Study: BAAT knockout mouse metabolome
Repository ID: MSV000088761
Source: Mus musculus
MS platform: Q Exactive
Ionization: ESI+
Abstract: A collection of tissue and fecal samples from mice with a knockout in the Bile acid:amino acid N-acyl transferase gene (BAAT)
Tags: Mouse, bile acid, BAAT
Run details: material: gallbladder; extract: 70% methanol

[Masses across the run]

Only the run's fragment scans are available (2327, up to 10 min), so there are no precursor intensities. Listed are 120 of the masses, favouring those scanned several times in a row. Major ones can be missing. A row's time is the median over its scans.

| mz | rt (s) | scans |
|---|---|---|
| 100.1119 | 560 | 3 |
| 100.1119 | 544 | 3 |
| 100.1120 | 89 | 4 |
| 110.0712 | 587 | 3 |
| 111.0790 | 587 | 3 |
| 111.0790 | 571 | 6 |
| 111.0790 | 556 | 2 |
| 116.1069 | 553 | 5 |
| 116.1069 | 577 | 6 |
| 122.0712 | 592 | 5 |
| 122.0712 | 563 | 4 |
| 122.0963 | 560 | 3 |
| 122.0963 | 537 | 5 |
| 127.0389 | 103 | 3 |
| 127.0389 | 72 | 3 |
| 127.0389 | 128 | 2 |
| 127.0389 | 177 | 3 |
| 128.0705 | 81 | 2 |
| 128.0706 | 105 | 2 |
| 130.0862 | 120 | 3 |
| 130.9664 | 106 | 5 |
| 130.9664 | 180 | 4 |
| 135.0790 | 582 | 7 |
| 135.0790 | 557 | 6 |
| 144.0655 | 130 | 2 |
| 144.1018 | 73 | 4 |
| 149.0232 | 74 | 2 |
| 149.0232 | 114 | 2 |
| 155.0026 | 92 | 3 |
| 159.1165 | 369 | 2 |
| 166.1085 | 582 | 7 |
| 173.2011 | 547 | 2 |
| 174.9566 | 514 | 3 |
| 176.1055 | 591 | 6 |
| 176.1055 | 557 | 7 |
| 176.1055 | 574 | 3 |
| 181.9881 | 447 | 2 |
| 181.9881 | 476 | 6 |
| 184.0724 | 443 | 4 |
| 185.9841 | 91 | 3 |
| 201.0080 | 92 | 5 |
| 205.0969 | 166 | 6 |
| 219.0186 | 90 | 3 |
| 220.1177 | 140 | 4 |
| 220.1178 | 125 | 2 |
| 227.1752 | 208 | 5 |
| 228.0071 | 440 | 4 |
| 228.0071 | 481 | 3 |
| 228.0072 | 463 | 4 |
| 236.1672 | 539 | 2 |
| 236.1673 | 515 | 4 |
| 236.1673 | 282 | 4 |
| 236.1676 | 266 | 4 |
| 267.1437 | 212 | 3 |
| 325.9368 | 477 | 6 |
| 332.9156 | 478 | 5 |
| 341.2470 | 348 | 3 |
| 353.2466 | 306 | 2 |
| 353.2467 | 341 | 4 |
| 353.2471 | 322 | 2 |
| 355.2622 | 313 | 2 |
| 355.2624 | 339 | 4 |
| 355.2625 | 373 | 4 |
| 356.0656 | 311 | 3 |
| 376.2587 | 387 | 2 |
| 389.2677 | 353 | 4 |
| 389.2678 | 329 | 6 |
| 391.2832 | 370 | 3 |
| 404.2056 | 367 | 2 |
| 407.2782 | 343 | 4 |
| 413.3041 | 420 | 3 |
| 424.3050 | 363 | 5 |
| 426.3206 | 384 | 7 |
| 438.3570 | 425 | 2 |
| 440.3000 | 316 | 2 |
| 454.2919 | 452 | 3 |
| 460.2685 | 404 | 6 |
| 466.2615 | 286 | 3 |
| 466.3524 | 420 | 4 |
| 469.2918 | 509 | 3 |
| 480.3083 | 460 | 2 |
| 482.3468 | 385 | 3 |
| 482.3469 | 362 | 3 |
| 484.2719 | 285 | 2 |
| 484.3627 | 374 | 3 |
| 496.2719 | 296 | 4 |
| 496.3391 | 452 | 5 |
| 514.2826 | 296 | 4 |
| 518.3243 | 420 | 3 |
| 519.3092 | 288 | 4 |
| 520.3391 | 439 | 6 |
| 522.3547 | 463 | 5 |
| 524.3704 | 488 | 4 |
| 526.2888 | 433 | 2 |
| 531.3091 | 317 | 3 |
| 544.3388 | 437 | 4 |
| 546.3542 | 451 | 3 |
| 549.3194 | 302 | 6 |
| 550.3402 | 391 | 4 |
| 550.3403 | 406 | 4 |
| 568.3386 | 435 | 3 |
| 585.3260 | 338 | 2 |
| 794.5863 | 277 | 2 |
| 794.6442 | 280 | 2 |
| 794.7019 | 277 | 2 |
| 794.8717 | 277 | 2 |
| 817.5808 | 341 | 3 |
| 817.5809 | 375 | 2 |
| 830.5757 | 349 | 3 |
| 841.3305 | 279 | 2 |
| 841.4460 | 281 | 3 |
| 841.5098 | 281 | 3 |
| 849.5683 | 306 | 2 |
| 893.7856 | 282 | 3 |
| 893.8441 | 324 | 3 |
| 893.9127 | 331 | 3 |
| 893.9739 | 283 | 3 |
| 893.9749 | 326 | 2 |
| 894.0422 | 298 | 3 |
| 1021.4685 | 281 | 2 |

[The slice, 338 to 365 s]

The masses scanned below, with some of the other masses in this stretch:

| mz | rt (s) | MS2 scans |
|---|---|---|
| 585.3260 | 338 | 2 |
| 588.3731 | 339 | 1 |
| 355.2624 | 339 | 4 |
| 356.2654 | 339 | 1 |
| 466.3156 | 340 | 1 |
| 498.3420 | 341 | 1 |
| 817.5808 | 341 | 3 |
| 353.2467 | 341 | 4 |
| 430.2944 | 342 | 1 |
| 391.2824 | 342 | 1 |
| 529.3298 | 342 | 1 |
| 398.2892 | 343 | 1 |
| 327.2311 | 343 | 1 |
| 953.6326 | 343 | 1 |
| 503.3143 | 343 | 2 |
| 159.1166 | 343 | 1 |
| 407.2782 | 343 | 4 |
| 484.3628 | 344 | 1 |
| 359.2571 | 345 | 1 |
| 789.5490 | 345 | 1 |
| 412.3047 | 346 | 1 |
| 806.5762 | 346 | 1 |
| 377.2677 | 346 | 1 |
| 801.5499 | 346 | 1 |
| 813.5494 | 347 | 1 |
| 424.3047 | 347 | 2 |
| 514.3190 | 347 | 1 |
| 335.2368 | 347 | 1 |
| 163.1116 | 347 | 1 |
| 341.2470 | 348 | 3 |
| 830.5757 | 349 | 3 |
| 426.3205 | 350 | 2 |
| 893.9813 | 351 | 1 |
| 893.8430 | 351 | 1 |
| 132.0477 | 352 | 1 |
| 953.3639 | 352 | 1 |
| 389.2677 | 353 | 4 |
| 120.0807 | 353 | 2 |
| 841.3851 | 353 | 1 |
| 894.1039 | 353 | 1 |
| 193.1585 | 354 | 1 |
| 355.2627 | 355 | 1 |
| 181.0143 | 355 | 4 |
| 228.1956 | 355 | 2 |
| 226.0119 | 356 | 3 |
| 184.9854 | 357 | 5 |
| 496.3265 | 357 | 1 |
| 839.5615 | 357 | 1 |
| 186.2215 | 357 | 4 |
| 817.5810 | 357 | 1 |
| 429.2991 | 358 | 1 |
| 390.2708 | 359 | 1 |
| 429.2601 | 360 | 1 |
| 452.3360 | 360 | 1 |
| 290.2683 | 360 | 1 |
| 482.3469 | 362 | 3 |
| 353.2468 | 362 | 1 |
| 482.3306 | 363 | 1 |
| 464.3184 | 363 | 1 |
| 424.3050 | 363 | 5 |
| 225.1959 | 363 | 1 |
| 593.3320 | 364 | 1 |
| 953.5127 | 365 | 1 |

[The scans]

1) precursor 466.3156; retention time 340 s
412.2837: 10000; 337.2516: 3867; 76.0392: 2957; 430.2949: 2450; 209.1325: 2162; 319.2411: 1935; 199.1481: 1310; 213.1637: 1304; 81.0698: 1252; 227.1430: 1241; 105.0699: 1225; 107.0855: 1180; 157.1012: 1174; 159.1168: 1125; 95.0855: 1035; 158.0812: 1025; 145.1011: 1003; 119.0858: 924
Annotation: C26H43NO6, seen as [M+H]+. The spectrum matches glycocholic acid, CC(CCC(=O)NCC(=O)O)C1CCC2C3C(O)CC4CC(O)CCC4(C)C3CC(O)C12C (MSI level 2).
Peak assignments: 430.2949 C26H40NO4+ (loss of 2 H2O) | 412.2837 C26H38NO3+ (loss of 3 H2O) | 337.2516 C24H33O+ | 319.2411 C24H31+ | 227.1430 C16H19O+ | 213.1637 C16H21+ | 209.1325 C16H17+ | 199.1481 C15H19+ | 159.1168 C12H15+ | 158.0812 C7H12NO3+ | 157.1012 C12H13+ | 145.1011 C11H13+ | 119.0858 C9H11+ | 107.0855 C8H11+ | 105.0699 C8H9+ | 95.0855 C7H11+ | 81.0698 C6H9+ | 76.0392 C2H6NO2+

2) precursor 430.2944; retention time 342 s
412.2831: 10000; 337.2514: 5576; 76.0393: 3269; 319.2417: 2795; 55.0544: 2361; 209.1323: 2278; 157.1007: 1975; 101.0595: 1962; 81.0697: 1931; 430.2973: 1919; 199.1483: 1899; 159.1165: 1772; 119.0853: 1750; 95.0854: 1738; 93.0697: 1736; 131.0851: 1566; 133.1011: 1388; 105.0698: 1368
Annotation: Appears at about the same time as scan 1, and the two masses fit one molecule, C26H43NO6, as [M+H]+ there and [M+H-2H2O]+ here. The ion is then C26H40NO4+.
Peak assignments: 430.2973 precursor | 412.2831 C26H38NO3+ (loss of H2O) | 337.2514 C24H33O+ (loss of C2H7NO3) | 319.2417 C24H31+ | 209.1323 C16H17+ | 199.1483 C15H19+ | 159.1165 C12H15+ | 157.1007 C12H13+ | 133.1011 C10H13+ | 131.0851 C10H11+ | 119.0853 C9H11+ | 105.0698 C8H9+ | 101.0595 C5H9O2+ | 95.0854 C7H11+ | 93.0697 C7H9+ | 81.0697 C6H9+ | 76.0393 C2H6NO2+ | 55.0544 C4H7+

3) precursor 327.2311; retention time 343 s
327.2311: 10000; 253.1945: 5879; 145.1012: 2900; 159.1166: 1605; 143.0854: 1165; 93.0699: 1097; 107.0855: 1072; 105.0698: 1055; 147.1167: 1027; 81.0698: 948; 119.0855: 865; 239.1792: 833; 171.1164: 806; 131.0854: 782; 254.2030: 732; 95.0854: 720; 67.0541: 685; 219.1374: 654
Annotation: Ion formula C22H31O2+; adduct and structure open. (p = 1.00).
Peak assignments: 327.2311 precursor | 254.2030 C19H26+• | 253.1945 C19H25+ (loss of C3H6O2) | 239.1792 C18H23+ (loss of C4H8O2) | 219.1374 C14H19O2+ | 171.1164 C13H15+ | 159.1166 C12H15+ | 147.1167 C11H15+ | 145.1012 C11H13+ | 143.0854 C11H11+ | 131.0854 C10H11+ | 119.0855 C9H11+ | 107.0855 C8H11+ | 105.0698 C8H9+ | 95.0854 C7H11+ | 93.0699 C7H9+ | 81.0698 C6H9+ | 67.0541 C5H7+

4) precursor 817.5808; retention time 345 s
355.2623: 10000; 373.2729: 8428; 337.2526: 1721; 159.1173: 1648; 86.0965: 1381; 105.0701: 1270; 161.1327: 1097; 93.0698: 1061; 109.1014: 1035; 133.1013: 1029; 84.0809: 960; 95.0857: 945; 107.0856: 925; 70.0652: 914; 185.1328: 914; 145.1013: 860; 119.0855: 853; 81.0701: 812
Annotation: By mass alone: 161.1327 C12H17+, 145.1013 C11H13+, 133.1013 C10H13+, 119.0855 C9H11+, 109.1014 C8H13+, 107.0856 C8H11+, 105.0701 C8H9+, 95.0857 C7H11+, 93.0698 C7H9+, 86.0965 C5H12N+, 84.0809 C5H10N+, 81.0701 C6H9+, 70.0652 C4H8N+. No confident formula. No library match.

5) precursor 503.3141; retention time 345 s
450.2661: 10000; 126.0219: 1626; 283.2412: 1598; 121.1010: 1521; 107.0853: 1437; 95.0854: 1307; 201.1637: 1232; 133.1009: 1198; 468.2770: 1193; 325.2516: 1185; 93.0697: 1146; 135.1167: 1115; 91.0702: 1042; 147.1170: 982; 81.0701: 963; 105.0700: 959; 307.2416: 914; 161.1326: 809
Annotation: Tentatively CC(CC(=O)NCCS(=O)(=O)O)C1CCC2C3C(O)CC4CC(O)CCC4(C)C3CCC12C (C25H43NO6S, [M+NH4]+). (p = 0.61).
Peak assignments: 468.2770 C25H42NO5S+ (loss of H2O + NH3) | 450.2661 C25H40NO4S+ (loss of 2 H2O + NH3) | 325.2516 C23H33O+ | 201.1637 C15H21+ | 161.1326 C12H17+ | 147.1170 C11H15+ | 135.1167 C10H15+ | 133.1009 C10H13+ | 126.0219 C2H8NO3S+ | 121.1010 C9H13+ | 107.0853 C8H11+ | 105.0700 C8H9+ | 95.0854 C7H11+ | 93.0697 C7H9+ | 81.0701 C6H9+
Chance of each structure for C25H43NO6S [M+NH4]+: 61% CC(CC(=O)NCCS(=O)(=O)O)C1CCC2C3C(O)CC4CC(O)CCC4(C)C3CCC12C | 8% CC(CC(=O)NCCS(=O)(=O)O)C1CCC2C1C(C)CC1C2C(O)CC2CC(O)CCC21C | 31% not listed

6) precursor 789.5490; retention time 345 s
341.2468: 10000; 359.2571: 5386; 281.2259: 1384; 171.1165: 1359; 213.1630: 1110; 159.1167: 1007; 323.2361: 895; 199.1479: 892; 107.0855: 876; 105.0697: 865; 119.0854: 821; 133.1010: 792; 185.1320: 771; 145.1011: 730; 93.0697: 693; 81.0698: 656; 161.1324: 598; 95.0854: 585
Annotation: Ion formula C46H77O10+; adduct and structure open. (p = 0.96). Likely class: Steroids and steroid derivatives.
Peak assignments: 359.2571 C23H35O3+ | 341.2468 C23H33O2+ | 323.2361 C23H31O+ | 281.2259 C21H29+ | 213.1630 C16H21+ | 199.1479 C15H19+ | 185.1320 C14H17+ | 171.1165 C13H15+ | 161.1324 C12H17+ | 159.1167 C12H15+ | 145.1011 C11H13+ | 133.1010 C10H13+ | 119.0854 C9H11+ | 107.0855 C8H11+ | 105.0697 C8H9+ | 95.0854 C7H11+ | 93.0697 C7H9+ | 81.0698 C6H9+

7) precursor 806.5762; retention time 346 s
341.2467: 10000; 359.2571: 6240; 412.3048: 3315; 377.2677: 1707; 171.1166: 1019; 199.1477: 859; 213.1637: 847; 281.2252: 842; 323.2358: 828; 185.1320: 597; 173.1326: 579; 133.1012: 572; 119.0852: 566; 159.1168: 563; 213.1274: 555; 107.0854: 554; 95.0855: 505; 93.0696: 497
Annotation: [2M+NH4]+ of C23H38O5; probably Norcholic acid, CC(CC(=O)O)C1CCC2C3C(O)CC4CC(O)CCC4(C)C3CC(O)C12C or a near isomer. This ion alone may not settle the call. (p = 0.83).
Peak assignments: 412.3048 C23H42NO5+ | 377.2677 C23H37O4+ | 359.2571 C23H35O3+ | 341.2467 C23H33O2+ | 323.2358 C23H31O+ | 281.2252 C21H29+ | 213.1637 C16H21+ | 213.1274 C15H17O+ | 199.1477 C15H19+ | 185.1320 C14H17+ | 173.1326 C13H17+ | 171.1166 C13H15+ | 159.1168 C12H15+ | 133.1012 C10H13+ | 119.0852 C9H11+ | 107.0854 C8H11+ | 95.0855 C7H11+ | 93.0696 C7H9+

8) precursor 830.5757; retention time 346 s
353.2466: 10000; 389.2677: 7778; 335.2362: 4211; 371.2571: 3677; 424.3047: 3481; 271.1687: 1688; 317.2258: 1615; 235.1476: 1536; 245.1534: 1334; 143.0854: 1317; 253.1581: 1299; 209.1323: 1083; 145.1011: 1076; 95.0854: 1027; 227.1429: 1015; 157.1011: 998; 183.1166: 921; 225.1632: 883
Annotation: [2M+NH4]+ of C24H38O5; probably 3-Dehydrocholic acid, CC(CCC(=O)O)C1CCC2C3C(O)CC4CC(=O)CCC4(C)C3CC(O)C12C or a near isomer. This ion alone may not settle the call. (p = 0.77).
Peak assignments: 424.3047 C24H42NO5+ | 389.2677 C24H37O4+ | 371.2571 C24H35O3+ | 353.2466 C24H33O2+ | 335.2362 C24H31O+ | 317.2258 C24H29+ | 271.1687 C18H23O2+ | 253.1581 C18H21O+ | 245.1534 C16H21O2+ | 235.1476 C18H19+ | 227.1429 C16H19O+ | 225.1632 C17H21+ | 209.1323 C16H17+ | 183.1166 C14H15+ | 157.1011 C12H13+ | 145.1011 C11H13+ | 143.0854 C11H11+ | 95.0854 C7H11+

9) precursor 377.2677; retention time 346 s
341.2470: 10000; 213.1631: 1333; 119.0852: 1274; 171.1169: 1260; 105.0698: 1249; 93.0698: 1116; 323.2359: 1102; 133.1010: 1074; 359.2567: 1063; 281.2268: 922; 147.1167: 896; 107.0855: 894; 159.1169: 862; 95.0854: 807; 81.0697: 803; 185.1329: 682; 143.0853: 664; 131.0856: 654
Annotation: Elutes with scan 7, and together they fit one molecule, C23H38O5, as [2M+NH4]+ there and [M+H-H2O]+ here. The ion is then C23H37O4+.
Peak assignments: 359.2567 C23H35O3+ (loss of H2O) | 341.2470 C23H33O2+ (loss of 2 H2O) | 323.2359 C23H31O+ (loss of 3 H2O) | 281.2268 C21H29+ | 213.1631 C16H21+ | 185.1329 C14H17+ | 171.1169 C13H15+ | 159.1169 C12H15+ | 147.1167 C11H15+ | 143.0853 C11H11+ | 133.1010 C10H13+ | 131.0856 C10H11+ | 119.0852 C9H11+ | 107.0855 C8H11+ | 105.0698 C8H9+ | 95.0854 C7H11+ | 93.0698 C7H9+ | 81.0697 C6H9+

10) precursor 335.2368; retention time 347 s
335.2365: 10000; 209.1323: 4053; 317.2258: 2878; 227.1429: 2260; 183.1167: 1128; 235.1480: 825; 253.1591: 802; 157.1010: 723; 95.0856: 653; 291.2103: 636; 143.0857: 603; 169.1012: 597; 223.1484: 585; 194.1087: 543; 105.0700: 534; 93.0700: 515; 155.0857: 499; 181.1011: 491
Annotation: Best ion formula, uncertain: C24H31O+. Possibly formed in the source. (p = 0.85).
Peak assignments: 335.2365 precursor | 317.2258 C24H29+ (loss of H2O) | 291.2103 C22H27+ (loss of C2H4O) | 253.1591 C18H21O+ (loss of C6H10) | 235.1480 C18H19+ | 227.1429 C16H19O+ | 223.1484 C17H19+ | 209.1323 C16H17+ | 194.1087 C15H14+• | 183.1167 C14H15+ | 181.1011 C14H13+ | 169.1012 C13H13+ | 157.1010 C12H13+ | 155.0857 C12H11+ | 143.0857 C11H11+ | 105.0700 C8H9+ | 95.0856 C7H11+ | 93.0700 C7H9+

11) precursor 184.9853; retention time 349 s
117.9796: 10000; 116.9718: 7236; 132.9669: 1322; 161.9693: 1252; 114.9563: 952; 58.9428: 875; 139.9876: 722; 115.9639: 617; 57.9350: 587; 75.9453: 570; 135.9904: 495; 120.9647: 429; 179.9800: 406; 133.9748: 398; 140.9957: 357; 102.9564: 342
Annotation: Likely inorganic or metal-containing ion. (p = 0.80)

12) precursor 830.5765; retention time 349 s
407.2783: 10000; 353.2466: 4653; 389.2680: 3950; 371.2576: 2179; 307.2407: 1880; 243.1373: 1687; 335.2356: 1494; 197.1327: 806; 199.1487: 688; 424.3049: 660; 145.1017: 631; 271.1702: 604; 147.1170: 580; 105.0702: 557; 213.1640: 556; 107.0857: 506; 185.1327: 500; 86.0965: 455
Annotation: Tentatively 3-alpha-7-beta-12-keto, CC(CCC(=O)O)C1CCC2C3C(O)CC4CC(O)CCC4(C)C3CC(=O)C12C (C24H38O5, [2M+NH4]+). (p = 0.55). Likely class: Steroids and steroid derivatives. This ion alone may not settle the call.
Peak assignments: 424.3049 C24H42NO5+ | 407.2783 C24H39O5+ | 389.2680 C24H37O4+ | 371.2576 C24H35O3+ | 353.2466 C24H33O2+ | 335.2356 C24H31O+ | 307.2407 C23H31+ | 243.1373 C16H19O2+ | 213.1640 C16H21+ | 199.1487 C15H19+ | 197.1327 C15H17+ | 185.1327 C14H17+ | 147.1170 C11H15+ | 145.1017 C11H13+ | 107.0857 C8H11+ | 105.0702 C8H9+ | 86.0965 C5H12N+

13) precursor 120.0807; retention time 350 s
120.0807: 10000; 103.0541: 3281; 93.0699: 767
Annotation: Ion formula C8H10N+; adduct and structure open. A better scan would help confirm this. (p = 0.98).
Peak assignments: 120.0807 precursor | 103.0541 C8H7+ (loss of NH3) | 93.0699 C7H9+ (loss of HCN)

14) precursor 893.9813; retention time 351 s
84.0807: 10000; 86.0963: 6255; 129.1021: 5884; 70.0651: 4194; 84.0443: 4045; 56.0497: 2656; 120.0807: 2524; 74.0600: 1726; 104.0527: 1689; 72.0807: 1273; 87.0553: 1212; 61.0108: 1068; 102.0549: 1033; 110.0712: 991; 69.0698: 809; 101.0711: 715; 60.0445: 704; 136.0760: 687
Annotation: By mass alone: 136.0760 C8H10NO+, 129.1021 C6H13N2O+, 120.0807 C8H10N+, 110.0712 C5H8N3+, 102.0549 C4H8NO2+, 101.0711 C4H9N2O+, 87.0553 C3H7N2O+, 86.0963 C5H12N+, 84.0807 C5H10N+, 84.0443 C4H6NO+, 74.0600 C3H8NO+, 72.0807 C4H10N+, 70.0651 C4H8N+, 69.0698 C5H9+, 60.0445 C2H6NO+, 56.0497 C3H6N+. No confident formula. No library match.

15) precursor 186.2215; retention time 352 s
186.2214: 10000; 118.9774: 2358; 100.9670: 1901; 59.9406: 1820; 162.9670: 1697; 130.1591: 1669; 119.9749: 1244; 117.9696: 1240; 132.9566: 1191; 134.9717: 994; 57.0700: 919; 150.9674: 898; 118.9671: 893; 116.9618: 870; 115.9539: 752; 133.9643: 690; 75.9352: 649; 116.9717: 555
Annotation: Ion formula C12H28N+; adduct and structure open.

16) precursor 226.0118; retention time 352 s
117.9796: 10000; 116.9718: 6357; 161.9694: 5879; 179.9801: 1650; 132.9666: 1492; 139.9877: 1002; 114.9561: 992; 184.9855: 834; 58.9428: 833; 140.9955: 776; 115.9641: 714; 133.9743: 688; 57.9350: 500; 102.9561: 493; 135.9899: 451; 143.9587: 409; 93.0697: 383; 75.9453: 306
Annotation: Likely inorganic or metal-containing ion. (p = 0.80)

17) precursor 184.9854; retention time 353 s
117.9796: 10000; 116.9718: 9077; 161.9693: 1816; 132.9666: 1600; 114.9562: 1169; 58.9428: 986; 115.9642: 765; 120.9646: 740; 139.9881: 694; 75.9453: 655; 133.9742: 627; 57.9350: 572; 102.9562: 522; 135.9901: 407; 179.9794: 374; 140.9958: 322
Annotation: Likely inorganic or metal-containing ion. (p = 0.80)

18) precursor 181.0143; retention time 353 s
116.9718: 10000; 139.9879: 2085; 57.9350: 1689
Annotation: Likely inorganic or metal-containing ion. (p = 0.80)

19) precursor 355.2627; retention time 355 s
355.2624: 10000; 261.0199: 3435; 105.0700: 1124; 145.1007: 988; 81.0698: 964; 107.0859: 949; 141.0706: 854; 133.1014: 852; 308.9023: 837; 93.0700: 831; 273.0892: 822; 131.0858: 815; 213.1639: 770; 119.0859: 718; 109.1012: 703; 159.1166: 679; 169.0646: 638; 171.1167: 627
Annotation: Best ion formula, uncertain: C24H35O2+. Possibly formed in the source. (p = 0.71).
Peak assignments: 355.2624 precursor | 213.1639 C16H21+ | 171.1167 C13H15+ | 169.0646 C12H9O+ | 159.1166 C12H15+ | 145.1007 C11H13+ | 141.0706 C11H9+ | 133.1014 C10H13+ | 131.0858 C10H11+ | 119.0859 C9H11+ | 109.1012 C8H13+ | 107.0859 C8H11+ | 105.0700 C8H9+ | 93.0700 C7H9+ | 81.0698 C6H9+

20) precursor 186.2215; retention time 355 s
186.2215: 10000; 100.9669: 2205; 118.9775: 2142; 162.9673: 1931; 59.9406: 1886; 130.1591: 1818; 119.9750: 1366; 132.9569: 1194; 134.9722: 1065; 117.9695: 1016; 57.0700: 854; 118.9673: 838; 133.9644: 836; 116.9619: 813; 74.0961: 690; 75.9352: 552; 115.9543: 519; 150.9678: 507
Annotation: Ion formula C12H28N+; adduct and structure open. Much of the strong signal is not assigned to this ion.

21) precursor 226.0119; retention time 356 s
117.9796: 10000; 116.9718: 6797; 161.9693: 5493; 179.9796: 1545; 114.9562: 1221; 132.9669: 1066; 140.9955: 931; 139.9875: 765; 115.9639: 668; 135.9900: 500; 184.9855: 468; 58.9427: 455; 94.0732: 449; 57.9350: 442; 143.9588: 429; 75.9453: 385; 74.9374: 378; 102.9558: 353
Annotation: Likely inorganic or metal-containing ion. (p = 0.80)

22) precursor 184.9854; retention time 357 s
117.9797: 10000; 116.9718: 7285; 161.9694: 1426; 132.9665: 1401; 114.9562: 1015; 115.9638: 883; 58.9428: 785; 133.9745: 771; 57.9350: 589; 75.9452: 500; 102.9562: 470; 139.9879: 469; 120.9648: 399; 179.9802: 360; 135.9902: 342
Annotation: Likely inorganic or metal-containing ion. (p = 0.80)

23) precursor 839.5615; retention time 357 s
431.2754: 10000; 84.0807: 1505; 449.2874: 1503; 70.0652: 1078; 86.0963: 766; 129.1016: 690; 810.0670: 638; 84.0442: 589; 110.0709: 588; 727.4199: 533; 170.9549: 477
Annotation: By mass alone: 110.0709 C5H8N3+, 86.0963 C5H12N+, 84.0807 C5H10N+, 84.0442 C4H6NO+, 70.0652 C4H8N+. No confident formula. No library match.

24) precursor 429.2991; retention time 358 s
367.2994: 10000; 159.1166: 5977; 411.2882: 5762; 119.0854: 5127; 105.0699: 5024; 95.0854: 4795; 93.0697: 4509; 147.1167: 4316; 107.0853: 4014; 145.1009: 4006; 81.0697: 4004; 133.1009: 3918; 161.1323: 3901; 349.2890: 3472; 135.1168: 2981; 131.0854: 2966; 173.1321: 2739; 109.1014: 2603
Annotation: Ion formula C27H41O4+; adduct and structure open. (p = 0.99).
Peak assignments: 411.2882 C27H39O3+ (loss of H2O) | 367.2994 C26H39O+ (loss of CH2O3) | 349.2890 C26H37+ (loss of CH4O4) | 173.1321 C13H17+ | 161.1323 C12H17+ | 159.1166 C12H15+ | 147.1167 C11H15+ | 145.1009 C11H13+ | 135.1168 C10H15+ | 133.1009 C10H13+ | 131.0854 C10H11+ | 119.0854 C9H11+ | 109.1014 C8H13+ | 107.0853 C8H11+ | 105.0699 C8H9+ | 95.0854 C7H11+ | 93.0697 C7H9+ | 81.0697 C6H9+

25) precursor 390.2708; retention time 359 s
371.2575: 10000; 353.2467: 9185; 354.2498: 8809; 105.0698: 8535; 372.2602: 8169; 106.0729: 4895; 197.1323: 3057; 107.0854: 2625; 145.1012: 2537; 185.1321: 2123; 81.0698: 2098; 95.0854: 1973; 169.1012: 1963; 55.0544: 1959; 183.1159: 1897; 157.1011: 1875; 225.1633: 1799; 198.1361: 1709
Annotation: Ion formula C24H37O4+; adduct and structure open. The selected precursor is its M+1 isotope peak. (p = 0.98)

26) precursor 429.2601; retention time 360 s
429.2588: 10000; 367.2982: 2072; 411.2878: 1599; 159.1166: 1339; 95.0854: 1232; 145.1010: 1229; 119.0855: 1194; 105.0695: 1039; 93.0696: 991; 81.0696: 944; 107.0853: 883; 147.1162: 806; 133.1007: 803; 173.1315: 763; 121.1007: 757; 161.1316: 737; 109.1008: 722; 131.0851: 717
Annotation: Likely formula C24H38O5 ([M+Na]+, ion C24H38NaO5+). (p = 0.80).
Peak assignments: 429.2588 precursor | 173.1315 C13H17+ | 161.1316 C12H17+ | 159.1166 C12H15+ | 147.1162 C11H15+ | 145.1010 C11H13+ | 133.1007 C10H13+ | 131.0851 C10H11+ | 121.1007 C9H13+ | 119.0855 C9H11+ | 109.1008 C8H13+ | 107.0853 C8H11+ | 105.0695 C8H9+ | 95.0854 C7H11+ | 93.0696 C7H9+ | 81.0696 C6H9+
Chance of each structure for C24H38O5 [M+Na]+: 14% 3-alpha-7-beta-12-keto, CC(CCC(=O)O)C1CCC2C3C(O)CC4CC(O)CCC4(C)C3CC(=O)C12C | 86% not listed

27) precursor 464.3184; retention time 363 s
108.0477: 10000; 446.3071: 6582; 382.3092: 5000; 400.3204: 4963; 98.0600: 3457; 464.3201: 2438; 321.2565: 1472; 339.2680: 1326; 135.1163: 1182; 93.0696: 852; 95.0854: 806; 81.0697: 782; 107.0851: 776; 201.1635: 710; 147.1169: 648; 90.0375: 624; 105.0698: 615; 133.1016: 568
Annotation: Best ion formula, uncertain: C27H46NO3S+. (p = 0.80).
Peak assignments: 464.3201 precursor | 446.3071 C27H44NO2S+ (loss of H2O) | 400.3204 C26H42NO2+ (loss of CH4OS) | 382.3092 C26H40NO+ | 339.2680 C24H35O+ | 321.2565 C24H33+ | 201.1635 C15H21+ | 147.1169 C11H15+ | 135.1163 C10H15+ | 133.1016 C10H13+ | 108.0477 C3H10NOS+ | 107.0851 C8H11+ | 105.0698 C8H9+ | 98.0600 C5H8NO+ | 95.0854 C7H11+ | 93.0696 C7H9+ | 90.0375 C3H8NS+ | 81.0697 C6H9+

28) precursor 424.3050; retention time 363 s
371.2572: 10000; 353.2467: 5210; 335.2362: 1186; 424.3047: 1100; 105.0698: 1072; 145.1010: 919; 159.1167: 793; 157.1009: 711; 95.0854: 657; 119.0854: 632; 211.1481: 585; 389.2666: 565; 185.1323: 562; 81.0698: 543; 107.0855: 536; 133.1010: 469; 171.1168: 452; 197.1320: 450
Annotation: Appears at about the same time as scan 26, and the two masses fit one molecule, C24H38O5, as [M+Na]+ there and [M+NH4]+ here. [M+NH4]+ of 3-Dehydrocholic acid (C24H38O5); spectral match. CC(CCC(=O)O)C1CCC2C3C(O)CC4CC(=O)CCC4(C)C3CC(O)C12C.
Peak assignments: 424.3047 precursor | 371.2572 C24H35O3+ (loss of 2 H2O + NH3) | 353.2467 C24H33O2+ | 335.2362 C24H31O+ | 211.1481 C16H19+ | 197.1320 C15H17+ | 185.1323 C14H17+ | 171.1168 C13H15+ | 159.1167 C12H15+ | 157.1009 C12H13+ | 145.1010 C11H13+ | 133.1010 C10H13+ | 119.0854 C9H11+ | 107.0855 C8H11+ | 105.0698 C8H9+ | 95.0854 C7H11+ | 81.0698 C6H9+

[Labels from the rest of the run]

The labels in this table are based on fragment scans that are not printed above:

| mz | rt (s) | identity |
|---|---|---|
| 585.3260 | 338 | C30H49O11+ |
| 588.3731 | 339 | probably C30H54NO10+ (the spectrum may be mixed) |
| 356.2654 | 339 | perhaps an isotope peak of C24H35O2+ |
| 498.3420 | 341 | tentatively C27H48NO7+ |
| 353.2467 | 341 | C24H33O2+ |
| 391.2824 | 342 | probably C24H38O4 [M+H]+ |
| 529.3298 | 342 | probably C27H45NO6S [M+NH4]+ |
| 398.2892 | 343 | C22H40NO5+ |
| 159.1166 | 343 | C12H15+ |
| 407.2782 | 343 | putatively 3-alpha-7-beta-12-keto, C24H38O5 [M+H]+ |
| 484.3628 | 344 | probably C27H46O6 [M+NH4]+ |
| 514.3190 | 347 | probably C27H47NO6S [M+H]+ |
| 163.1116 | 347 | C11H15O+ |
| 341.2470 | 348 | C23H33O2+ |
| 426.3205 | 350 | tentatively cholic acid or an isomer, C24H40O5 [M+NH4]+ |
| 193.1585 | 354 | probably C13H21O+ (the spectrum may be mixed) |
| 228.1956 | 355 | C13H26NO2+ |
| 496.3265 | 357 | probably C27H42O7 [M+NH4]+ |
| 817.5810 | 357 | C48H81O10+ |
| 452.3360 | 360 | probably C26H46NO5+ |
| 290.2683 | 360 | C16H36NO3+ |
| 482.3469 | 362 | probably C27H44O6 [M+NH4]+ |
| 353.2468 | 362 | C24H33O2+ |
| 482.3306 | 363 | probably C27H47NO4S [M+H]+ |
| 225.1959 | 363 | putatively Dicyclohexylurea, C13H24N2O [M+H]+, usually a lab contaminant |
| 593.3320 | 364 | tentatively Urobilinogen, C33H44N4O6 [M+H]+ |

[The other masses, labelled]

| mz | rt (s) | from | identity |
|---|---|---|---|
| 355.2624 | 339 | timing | probably [M+H-2H2O]+ of the molecule that gives 391.2824 (C24H38O4) |
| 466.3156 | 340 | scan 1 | putatively glycocholic acid, C26H43NO6 [M+H]+ |
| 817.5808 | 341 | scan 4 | unknown |
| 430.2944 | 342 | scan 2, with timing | probably [M+H-2H2O]+ of the molecule that gives 466.3156 (putatively glycocholic acid) |
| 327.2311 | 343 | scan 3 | C22H31O2+ |
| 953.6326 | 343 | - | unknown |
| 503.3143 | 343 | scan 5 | tentatively CC(CC(=O)NCCS(=O)(=O)O)C1CCC2C3C(O)CC4CC(O)CCC4(C)C3CCC12C, C25H43NO6S [M+NH4]+ |
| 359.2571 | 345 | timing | probably [M+H-2H2O]+ of the molecule that gives 806.5762 (likely Norcholic acid or an isomer) |
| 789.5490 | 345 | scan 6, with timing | probably [2M+H]+ of the molecule that gives 806.5762 (likely Norcholic acid or an isomer) |
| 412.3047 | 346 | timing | probably [M+NH4]+ of the molecule that gives 806.5762 (likely Norcholic acid or an isomer) |
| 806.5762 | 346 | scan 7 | likely Norcholic acid or an isomer, C23H38O5 [2M+NH4]+ |
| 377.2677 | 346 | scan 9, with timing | probably [M+H-H2O]+ of the molecule that gives 806.5762 (likely Norcholic acid or an isomer) |
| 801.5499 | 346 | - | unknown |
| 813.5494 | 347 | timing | probably [2M+H]+ of the molecule that gives 407.2782 (putatively 3-alpha-7-beta-12-keto) |
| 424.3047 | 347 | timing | probably [M+NH4]+ of the molecule that gives 407.2782 (putatively 3-alpha-7-beta-12-keto) |
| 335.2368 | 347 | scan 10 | tentatively C24H31O+ |
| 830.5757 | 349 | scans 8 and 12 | likely 3-Dehydrocholic acid or an isomer, C24H38O5 [2M+NH4]+ |
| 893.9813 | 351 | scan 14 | unknown |
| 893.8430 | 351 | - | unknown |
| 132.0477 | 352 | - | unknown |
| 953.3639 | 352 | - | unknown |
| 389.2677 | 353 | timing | probably [M+H-H2O]+ of the molecule that gives 830.5757 (likely 3-Dehydrocholic acid or an isomer) |
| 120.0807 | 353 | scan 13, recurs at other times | probably C8H10N+ (perhaps background, or a peak's tail) |
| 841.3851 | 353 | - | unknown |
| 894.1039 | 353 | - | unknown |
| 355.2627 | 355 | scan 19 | tentatively C24H35O2+ |
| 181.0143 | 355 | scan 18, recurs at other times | probably an inorganic or metal-containing ion (perhaps background, or a peak's tail) |
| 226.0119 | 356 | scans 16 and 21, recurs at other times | probably an inorganic or metal-containing ion (perhaps background, or a peak's tail) |
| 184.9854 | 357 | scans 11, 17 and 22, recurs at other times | probably an inorganic or metal-containing ion (perhaps background, or a peak's tail) |
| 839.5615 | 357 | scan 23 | unknown |
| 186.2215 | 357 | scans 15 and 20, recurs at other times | probably C12H28N+ (perhaps background, or a peak's tail) |
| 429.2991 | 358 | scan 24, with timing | probably [M+H-2H2O]+ of the molecule that gives 482.3469 (C27H44O6) |
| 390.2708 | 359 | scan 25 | perhaps an isotope peak of C24H37O4+ |
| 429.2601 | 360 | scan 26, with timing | probably [M+Na]+ of the molecule that gives 424.3050 (putatively 3-Dehydrocholic acid) |
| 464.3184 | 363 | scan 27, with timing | probably [M+H-H2O]+ of the molecule that gives 482.3306 (C27H47NO4S) |
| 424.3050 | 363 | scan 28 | putatively 3-Dehydrocholic acid, C24H38O5 [M+NH4]+ |
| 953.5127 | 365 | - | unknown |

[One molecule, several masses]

- At 340 s, 2 masses probably come from one molecule, putatively glycocholic acid (C26H43NO6): 466.3156 [M+H]+ and 430.2944 [M+H-2H2O]+.
- At 342 s, 2 masses probably come from one molecule, C24H38O4: 391.2824 [M+H]+ and 355.2624 [M+H-2H2O]+.
- At 343 s, 3 masses probably come from one molecule, putatively 3-alpha-7-beta-12-keto (C24H38O5): 407.2782 [M+H]+, 424.3047 [M+NH4]+ and 813.5494 [2M+H]+.
- At 346 s, 5 masses probably come from one molecule, likely Norcholic acid or an isomer (C23H38O5): 806.5762 [2M+NH4]+, 412.3047 [M+NH4]+, 377.2677 [M+H-H2O]+, 359.2571 [M+H-2H2O]+ and 789.5490 [2M+H]+.
- At 349 s, 2 masses probably come from one molecule, likely 3-Dehydrocholic acid or an isomer (C24H38O5): 830.5757 [2M+NH4]+ and 389.2677 [M+H-H2O]+.
- At 362 s, 2 masses probably come from one molecule, C27H44O6: 482.3469 [M+NH4]+ and 429.2991 [M+H-2H2O]+.
- At 363 s, 2 masses probably come from one molecule, C27H47NO4S: 482.3306 [M+H]+ and 464.3184 [M+H-H2O]+.
- At 363 s, 2 masses probably come from one molecule, putatively 3-Dehydrocholic acid (C24H38O5): 424.3050 [M+NH4]+ and 429.2601 [M+Na]+.